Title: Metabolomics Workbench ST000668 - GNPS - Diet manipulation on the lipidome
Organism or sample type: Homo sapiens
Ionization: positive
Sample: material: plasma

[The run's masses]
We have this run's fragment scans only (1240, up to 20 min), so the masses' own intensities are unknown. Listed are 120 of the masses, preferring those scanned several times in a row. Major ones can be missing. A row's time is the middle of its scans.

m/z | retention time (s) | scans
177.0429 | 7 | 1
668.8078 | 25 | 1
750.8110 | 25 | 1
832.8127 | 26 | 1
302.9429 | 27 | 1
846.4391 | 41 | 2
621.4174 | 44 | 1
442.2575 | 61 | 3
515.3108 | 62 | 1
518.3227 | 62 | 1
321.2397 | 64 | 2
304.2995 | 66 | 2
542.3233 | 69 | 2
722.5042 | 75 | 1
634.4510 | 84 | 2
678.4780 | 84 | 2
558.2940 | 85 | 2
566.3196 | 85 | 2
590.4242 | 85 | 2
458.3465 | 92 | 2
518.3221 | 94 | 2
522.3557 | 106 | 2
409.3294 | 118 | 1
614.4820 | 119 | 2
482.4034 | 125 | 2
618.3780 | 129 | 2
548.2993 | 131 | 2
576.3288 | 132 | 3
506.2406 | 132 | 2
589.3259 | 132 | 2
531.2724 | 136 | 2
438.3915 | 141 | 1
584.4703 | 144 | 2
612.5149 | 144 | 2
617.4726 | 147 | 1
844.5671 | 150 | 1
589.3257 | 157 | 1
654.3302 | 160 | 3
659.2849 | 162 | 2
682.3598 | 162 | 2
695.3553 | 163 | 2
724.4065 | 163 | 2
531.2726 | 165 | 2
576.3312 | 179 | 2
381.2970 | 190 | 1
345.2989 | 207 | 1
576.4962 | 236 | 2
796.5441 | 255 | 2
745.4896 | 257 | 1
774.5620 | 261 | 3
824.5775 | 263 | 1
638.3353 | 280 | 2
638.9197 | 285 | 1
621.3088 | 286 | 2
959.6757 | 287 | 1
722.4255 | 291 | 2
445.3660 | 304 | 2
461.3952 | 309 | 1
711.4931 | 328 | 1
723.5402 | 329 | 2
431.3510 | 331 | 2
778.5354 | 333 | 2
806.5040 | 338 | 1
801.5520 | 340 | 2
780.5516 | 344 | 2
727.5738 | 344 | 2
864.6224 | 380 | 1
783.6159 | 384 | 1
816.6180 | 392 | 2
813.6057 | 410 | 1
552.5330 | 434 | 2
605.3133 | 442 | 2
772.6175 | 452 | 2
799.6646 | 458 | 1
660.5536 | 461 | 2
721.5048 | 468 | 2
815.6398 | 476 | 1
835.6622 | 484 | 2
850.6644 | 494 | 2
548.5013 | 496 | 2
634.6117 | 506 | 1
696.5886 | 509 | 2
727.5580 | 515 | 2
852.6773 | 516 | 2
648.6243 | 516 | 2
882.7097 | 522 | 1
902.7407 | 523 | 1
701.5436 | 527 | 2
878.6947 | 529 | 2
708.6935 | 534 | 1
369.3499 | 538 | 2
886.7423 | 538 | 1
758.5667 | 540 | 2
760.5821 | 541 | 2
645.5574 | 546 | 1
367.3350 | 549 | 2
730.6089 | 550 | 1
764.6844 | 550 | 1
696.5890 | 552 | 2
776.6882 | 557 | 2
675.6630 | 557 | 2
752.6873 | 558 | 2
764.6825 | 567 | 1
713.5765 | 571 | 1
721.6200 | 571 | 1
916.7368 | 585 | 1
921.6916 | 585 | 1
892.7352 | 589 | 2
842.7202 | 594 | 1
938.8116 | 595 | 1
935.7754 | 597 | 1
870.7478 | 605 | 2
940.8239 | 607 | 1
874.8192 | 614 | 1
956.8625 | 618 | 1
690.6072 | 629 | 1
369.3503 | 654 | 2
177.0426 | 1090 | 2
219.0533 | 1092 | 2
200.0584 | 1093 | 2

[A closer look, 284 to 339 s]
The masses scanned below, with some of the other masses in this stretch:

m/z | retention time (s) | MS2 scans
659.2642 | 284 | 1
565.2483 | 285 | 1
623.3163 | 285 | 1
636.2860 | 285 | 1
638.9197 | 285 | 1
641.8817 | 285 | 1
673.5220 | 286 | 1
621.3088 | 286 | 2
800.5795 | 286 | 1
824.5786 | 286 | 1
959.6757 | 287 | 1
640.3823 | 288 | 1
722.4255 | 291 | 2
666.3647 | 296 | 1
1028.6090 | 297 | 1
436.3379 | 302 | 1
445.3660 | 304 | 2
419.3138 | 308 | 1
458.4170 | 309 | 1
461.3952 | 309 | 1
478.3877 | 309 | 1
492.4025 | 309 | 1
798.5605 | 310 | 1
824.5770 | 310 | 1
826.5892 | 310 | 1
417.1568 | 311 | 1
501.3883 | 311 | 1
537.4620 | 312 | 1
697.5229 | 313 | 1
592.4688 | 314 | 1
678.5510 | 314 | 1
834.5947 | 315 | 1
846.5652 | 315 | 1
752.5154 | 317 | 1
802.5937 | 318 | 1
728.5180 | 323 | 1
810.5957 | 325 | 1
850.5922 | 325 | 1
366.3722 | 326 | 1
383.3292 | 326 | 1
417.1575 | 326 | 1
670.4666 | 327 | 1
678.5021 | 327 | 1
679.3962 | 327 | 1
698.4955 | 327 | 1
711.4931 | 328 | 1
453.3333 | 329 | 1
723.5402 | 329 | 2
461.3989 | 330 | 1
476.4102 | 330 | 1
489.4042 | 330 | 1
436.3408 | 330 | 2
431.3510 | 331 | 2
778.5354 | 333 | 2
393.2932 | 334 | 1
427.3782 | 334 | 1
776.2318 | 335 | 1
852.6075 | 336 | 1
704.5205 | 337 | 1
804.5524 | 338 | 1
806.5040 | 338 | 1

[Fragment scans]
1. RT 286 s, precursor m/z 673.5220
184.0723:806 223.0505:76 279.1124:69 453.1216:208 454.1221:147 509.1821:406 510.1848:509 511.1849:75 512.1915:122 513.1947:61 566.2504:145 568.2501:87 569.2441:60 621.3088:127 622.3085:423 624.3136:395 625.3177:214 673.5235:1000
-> Fragments are those of a sphingomyelin. Mass fits SM 32:2;O2, C37H73N2O6P, as [M+H]+.
Fragment ions:
673.5235 = C37H74N2O6P+ (precursor)
184.0723 = C5H15NO4P+

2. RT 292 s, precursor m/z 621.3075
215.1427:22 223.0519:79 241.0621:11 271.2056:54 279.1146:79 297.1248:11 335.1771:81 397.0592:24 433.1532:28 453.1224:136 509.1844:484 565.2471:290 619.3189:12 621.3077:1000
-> Likely formula C33H50O7P2 ([M+H]+, ion C33H51O7P2+). Likely class: Benzene and substituted derivatives.
Fragment ions:
621.3077 = C33H51O7P2+ (precursor)
565.2471 = C29H43O7P2+ (C4H8 lost)
509.1844 = C25H35O7P2+
453.1224 = C21H27O7P2+
433.1532 = C19H31O7P2+
397.0592 = C17H19O7P2+
271.2056 = C19H27O+
215.1427 = C15H19O+

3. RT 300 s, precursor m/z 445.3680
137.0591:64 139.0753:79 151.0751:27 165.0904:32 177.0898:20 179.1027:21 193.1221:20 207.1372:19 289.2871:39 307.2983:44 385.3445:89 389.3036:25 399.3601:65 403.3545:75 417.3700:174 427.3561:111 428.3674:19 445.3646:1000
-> Composition C29H49O3+; not identified further.
Fragment ions:
445.3646 = C29H49O3+ (precursor)
427.3561 = C29H47O2+ (H2O lost)
417.3700 = C28H49O2+ (CO lost)
403.3545 = C27H47O2+ (C2H2O lost)
399.3601 = C28H47O+ (CH2O2 lost)
389.3036 = C25H41O3+ (C4H8 lost)
385.3445 = C27H45O+ (C2H4O2 lost)
307.2983 = C21H39O+
289.2871 = C21H37+
207.1372 = C13H19O2+
193.1221 = C12H17O2+
177.0898 = C11H13O2+
165.0904 = C10H13O2+
151.0751 = C9H11O2+
139.0753 = C8H11O2+
137.0591 = C8H9O2+

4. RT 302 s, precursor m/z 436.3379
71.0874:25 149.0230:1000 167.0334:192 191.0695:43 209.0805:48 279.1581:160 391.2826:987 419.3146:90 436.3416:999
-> Likely formula C26H42O4 ([M+NH4]+, ion C26H46NO4+). Likely class: Benzene and substituted derivatives.
Fragment ions:
436.3416 = C26H46NO4+ (precursor)
419.3146 = C26H43O4+ (NH3 lost)
391.2826 = C24H39O4+ (C2H7N lost)
279.1581 = C16H23O4+
209.0805 = C11H13O4+
191.0695 = C11H11O3+
167.0334 = C8H7O4+
149.0230 = C8H5O3+

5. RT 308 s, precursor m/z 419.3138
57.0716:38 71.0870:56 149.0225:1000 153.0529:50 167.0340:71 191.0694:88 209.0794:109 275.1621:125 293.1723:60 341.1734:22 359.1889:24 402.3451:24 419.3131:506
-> Likely formula C26H42O4 ([M+H]+, ion C26H43O4+).
Fragment ions:
419.3131 = C26H43O4+ (precursor)
293.1723 = C17H25O4+
275.1621 = C17H23O3+
209.0794 = C11H13O4+
191.0694 = C11H11O3+
167.0340 = C8H7O4+
149.0225 = C8H5O3+

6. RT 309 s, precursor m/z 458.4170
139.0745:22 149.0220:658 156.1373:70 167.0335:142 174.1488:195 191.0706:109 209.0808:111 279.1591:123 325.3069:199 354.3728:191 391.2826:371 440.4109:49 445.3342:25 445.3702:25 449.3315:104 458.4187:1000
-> Composition C27H56NO4+; not identified further. A better scan would help confirm this.

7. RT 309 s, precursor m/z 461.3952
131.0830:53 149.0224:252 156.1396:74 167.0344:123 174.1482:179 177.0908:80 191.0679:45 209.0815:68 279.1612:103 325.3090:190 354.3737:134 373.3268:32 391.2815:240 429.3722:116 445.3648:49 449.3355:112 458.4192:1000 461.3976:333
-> Tentative composition C30H53O3+. A better scan would help confirm this. Much of the strong signal is not assigned to this ion.

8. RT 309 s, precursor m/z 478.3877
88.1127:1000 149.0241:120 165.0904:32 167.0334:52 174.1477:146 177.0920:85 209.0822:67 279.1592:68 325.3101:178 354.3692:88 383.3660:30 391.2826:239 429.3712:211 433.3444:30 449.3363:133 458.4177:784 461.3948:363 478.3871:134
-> Composition C29H52NO4+; not identified further. A better scan would help confirm this.

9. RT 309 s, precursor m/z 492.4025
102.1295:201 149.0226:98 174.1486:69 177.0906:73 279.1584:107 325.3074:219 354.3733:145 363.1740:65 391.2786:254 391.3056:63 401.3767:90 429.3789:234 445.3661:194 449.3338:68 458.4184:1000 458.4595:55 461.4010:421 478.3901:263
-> Tentative composition C30H54NO4+. A better scan would help confirm this.

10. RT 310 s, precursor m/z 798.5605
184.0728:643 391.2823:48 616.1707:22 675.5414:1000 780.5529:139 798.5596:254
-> Likely formula C44H80NO9P ([M+H]+, ion C44H81NO9P+). Likely class: Glycerophospholipids.
Fragment ions:
798.5596 = C44H81NO9P+ (precursor)
780.5529 = C44H79NO8P+ (H2O lost)
391.2823 = C24H39O4+
184.0728 = C5H15NO4P+

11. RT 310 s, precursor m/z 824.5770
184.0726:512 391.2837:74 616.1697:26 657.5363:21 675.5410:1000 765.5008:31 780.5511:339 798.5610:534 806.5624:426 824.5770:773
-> Tentative composition C46H83NO9P+. Likely class: Glycerophospholipids.
Fragment ions:
824.5770 = C46H83NO9P+ (precursor)
806.5624 = C46H81NO8P+ (H2O lost)
798.5610 = C44H81NO9P+ (C2H2 lost)
780.5511 = C44H79NO8P+ (C2H4O lost)
391.2837 = C24H39O4+
184.0726 = C5H15NO4P+

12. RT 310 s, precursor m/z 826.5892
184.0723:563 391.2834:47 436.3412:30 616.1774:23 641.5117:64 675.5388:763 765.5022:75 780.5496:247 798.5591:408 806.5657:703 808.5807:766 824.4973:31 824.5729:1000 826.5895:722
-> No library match. Formula: undetermined. Neutral losses: H2O to 808.5807, C2H4 to 798.5591, C2H6O to 780.5496.

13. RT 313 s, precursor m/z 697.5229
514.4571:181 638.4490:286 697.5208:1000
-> [M+Na]+ of SM 32:1;O2, C37H75N2O6P.
Fragment ions:
697.5208 = C37H75N2NaO6P+ (precursor)
638.4490 = C34H66NNaO6P+ (C3H9N lost)

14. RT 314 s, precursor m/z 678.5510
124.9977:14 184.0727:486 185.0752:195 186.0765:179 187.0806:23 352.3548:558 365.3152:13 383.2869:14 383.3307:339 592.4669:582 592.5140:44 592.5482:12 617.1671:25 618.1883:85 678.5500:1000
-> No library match. Tentative formulas, best first: C36H77N3O6P+, score 0.11.

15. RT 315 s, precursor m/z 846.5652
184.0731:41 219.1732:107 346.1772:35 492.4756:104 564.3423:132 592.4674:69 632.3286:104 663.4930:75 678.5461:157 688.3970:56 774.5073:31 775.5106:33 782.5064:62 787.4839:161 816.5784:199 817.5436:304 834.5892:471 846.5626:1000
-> Tentative composition C46H82NNaO9P+. A better scan would help confirm this.
Fragment ions:
846.5626 = C46H82NNaO9P+ (precursor)
787.4839 = C43H73NaO9P+ (C3H9N lost)
688.3970 = C36H60NNaO8P+
632.3286 = C32H52NNaO8P+
219.1732 = C15H23O+

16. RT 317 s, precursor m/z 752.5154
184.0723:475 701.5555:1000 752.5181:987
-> Tentative composition C42H75NO8P+. A better scan would help confirm this.

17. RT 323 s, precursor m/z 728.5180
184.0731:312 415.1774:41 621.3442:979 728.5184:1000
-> Tentative composition C40H75NO8P+.

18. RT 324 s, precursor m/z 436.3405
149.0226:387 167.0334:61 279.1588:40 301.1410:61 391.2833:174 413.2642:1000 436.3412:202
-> Composition C26H46NO4+; not identified further. A better scan would help confirm this. Much of the strong signal is not assigned to this ion.

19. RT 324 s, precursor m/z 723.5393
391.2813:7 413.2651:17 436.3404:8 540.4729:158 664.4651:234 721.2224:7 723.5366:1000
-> Likely formula C39H77N2O6P ([M+Na]+, ion C39H77N2NaO6P+).
Fragment ions:
723.5366 = C39H77N2NaO6P+ (precursor)
664.4651 = C36H68NNaO6P+ (C3H9N lost)

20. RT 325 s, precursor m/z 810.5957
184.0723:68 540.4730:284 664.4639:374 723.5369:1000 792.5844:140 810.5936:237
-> Composition C46H85NO8P+; not identified further.

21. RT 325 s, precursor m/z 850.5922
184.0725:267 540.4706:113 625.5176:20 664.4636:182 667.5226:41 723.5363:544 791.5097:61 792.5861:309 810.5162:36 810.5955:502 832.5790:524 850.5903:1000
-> Tentative composition C48H85NO9P+. A better scan would help confirm this.
Fragment ions:
850.5903 = C48H85NO9P+ (precursor)
832.5790 = C48H83NO8P+ (H2O lost)
792.5861 = C46H83NO7P+ (C2H2O2 lost)
184.0725 = C5H15NO4P+

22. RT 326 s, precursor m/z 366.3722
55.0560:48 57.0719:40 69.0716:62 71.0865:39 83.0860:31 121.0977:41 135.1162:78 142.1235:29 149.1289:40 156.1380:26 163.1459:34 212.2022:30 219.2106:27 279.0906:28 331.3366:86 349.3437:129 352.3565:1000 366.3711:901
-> Tentatively the lipid FA 24:1 amide (C24H47NO, [M+H]+).
Fragment ions:
366.3711 = C24H48NO+ (precursor)
352.3565 = C23H46NO+ (CH2 lost)
349.3437 = C24H45O+ (NH3 lost)
331.3366 = C24H43+ (H2O + NH3 lost)
135.1162 = C10H15+

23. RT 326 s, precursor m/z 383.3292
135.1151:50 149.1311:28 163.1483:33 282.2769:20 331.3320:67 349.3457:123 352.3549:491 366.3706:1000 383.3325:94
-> Tentative composition C27H43O+. Possibly formed in the source. Much of the strong signal is not assigned to this ion.

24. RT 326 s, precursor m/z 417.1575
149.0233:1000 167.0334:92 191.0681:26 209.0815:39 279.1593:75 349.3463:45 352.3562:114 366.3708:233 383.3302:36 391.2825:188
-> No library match. Tentative formulas, best first: C20H25N4O4S+, score 0.12.

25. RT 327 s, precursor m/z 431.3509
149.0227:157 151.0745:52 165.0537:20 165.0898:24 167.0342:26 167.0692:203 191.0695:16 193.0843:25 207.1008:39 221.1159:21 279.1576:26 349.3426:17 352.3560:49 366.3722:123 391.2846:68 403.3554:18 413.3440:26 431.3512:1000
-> Tentative composition C28H47O3+.
Fragment ions:
431.3512 = C28H47O3+ (precursor)
403.3554 = C27H47O2+ (CO lost)
221.1159 = C13H17O3+
207.1008 = C12H15O3+
193.0843 = C11H13O3+
191.0695 = C11H11O3+
167.0692 = C9H11O3+
165.0898 = C10H13O2+
165.0537 = C9H9O3+
151.0745 = C9H11O2+
149.0227 = C8H5O3+

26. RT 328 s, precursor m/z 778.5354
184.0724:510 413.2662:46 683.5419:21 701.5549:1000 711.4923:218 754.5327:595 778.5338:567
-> phosphatidylcholine; PC 36:6; C44H76NO8P; [M+H]+. Sum composition; the individual chains are not resolved.
Fragment ions:
778.5338 = C44H77NO8P+ (precursor)
711.4923 = C40H72O8P+ (C4H5N lost)
184.0724 = C5H15NO4P+

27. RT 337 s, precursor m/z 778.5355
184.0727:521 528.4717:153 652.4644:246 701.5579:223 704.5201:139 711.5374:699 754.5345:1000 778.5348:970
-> Level 3: PC 36:6 | C44H76NO8P | [M+H]+. Sum composition; the individual chains are not resolved.
Fragment ions:
778.5348 = C44H77NO8P+ (precursor)
652.4644 = C37H67NO6P+
184.0727 = C5H15NO4P+

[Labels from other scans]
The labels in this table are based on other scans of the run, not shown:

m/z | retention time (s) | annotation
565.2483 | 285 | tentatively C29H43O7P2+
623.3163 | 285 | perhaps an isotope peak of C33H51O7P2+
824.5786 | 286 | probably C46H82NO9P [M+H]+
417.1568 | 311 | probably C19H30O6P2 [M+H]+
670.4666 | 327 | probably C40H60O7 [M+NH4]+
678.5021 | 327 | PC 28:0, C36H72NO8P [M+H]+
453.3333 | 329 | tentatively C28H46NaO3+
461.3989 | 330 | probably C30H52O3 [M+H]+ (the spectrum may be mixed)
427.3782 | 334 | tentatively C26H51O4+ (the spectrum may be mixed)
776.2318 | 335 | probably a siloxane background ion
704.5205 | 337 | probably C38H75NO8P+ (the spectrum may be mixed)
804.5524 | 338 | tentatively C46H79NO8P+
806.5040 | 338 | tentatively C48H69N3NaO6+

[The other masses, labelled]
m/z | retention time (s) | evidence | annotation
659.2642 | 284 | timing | probably [M+K]+ of the molecule that gives 621.3088 (C33H50O7P2)
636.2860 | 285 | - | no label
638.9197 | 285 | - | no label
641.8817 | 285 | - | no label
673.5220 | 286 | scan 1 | SM 32:2;O2, C37H73N2O6P [M+H]+
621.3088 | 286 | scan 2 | probably C33H50O7P2 [M+H]+
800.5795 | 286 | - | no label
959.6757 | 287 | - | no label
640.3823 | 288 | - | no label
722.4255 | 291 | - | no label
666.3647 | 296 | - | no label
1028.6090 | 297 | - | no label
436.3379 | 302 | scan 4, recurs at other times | probably C26H42O4 [M+NH4]+ (perhaps background, or a peak's tail)
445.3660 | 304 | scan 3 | C29H49O3+
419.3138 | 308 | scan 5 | probably C26H42O4 [M+H]+
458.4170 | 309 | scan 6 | probably C27H56NO4+
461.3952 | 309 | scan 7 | tentatively C30H53O3+ (the spectrum may be mixed)
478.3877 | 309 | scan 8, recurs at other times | probably C29H52NO4+ (perhaps background, or a peak's tail)
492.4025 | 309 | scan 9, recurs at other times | tentatively C30H54NO4+ (perhaps background, or a peak's tail)
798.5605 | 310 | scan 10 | probably C44H80NO9P [M+H]+
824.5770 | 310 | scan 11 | tentatively C46H83NO9P+
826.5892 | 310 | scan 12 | no label
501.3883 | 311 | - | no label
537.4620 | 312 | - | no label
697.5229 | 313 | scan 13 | SM 32:1;O2, C37H75N2O6P [M+Na]+
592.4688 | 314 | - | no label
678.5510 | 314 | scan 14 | no label
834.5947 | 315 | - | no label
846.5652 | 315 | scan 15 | tentatively C46H82NNaO9P+
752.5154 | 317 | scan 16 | tentatively C42H75NO8P+
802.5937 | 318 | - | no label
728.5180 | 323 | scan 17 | tentatively C40H75NO8P+
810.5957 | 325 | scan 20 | probably C46H85NO8P+
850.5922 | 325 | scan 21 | tentatively C48H85NO9P+
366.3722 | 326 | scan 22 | tentatively FA 24:1 amide, C24H47NO [M+H]+, usually a lab contaminant
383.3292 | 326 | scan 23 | tentatively C27H43O+ (the spectrum may be mixed)
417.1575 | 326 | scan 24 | no label
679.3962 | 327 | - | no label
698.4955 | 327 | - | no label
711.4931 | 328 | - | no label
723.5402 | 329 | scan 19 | probably C39H77N2O6P [M+Na]+
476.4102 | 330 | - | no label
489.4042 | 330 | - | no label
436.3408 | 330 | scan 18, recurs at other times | probably C26H46NO4+ (the spectrum may be mixed) (perhaps background, or a peak's tail)
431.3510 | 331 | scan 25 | tentatively C28H47O3+
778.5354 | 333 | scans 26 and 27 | PC 36:6, C44H76NO8P [M+H]+
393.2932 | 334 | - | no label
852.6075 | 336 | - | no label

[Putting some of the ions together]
- At 286 s, 2 masses probably come from one molecule, C33H50O7P2: 621.3088 [M+H]+ and 659.2642 [M+K]+.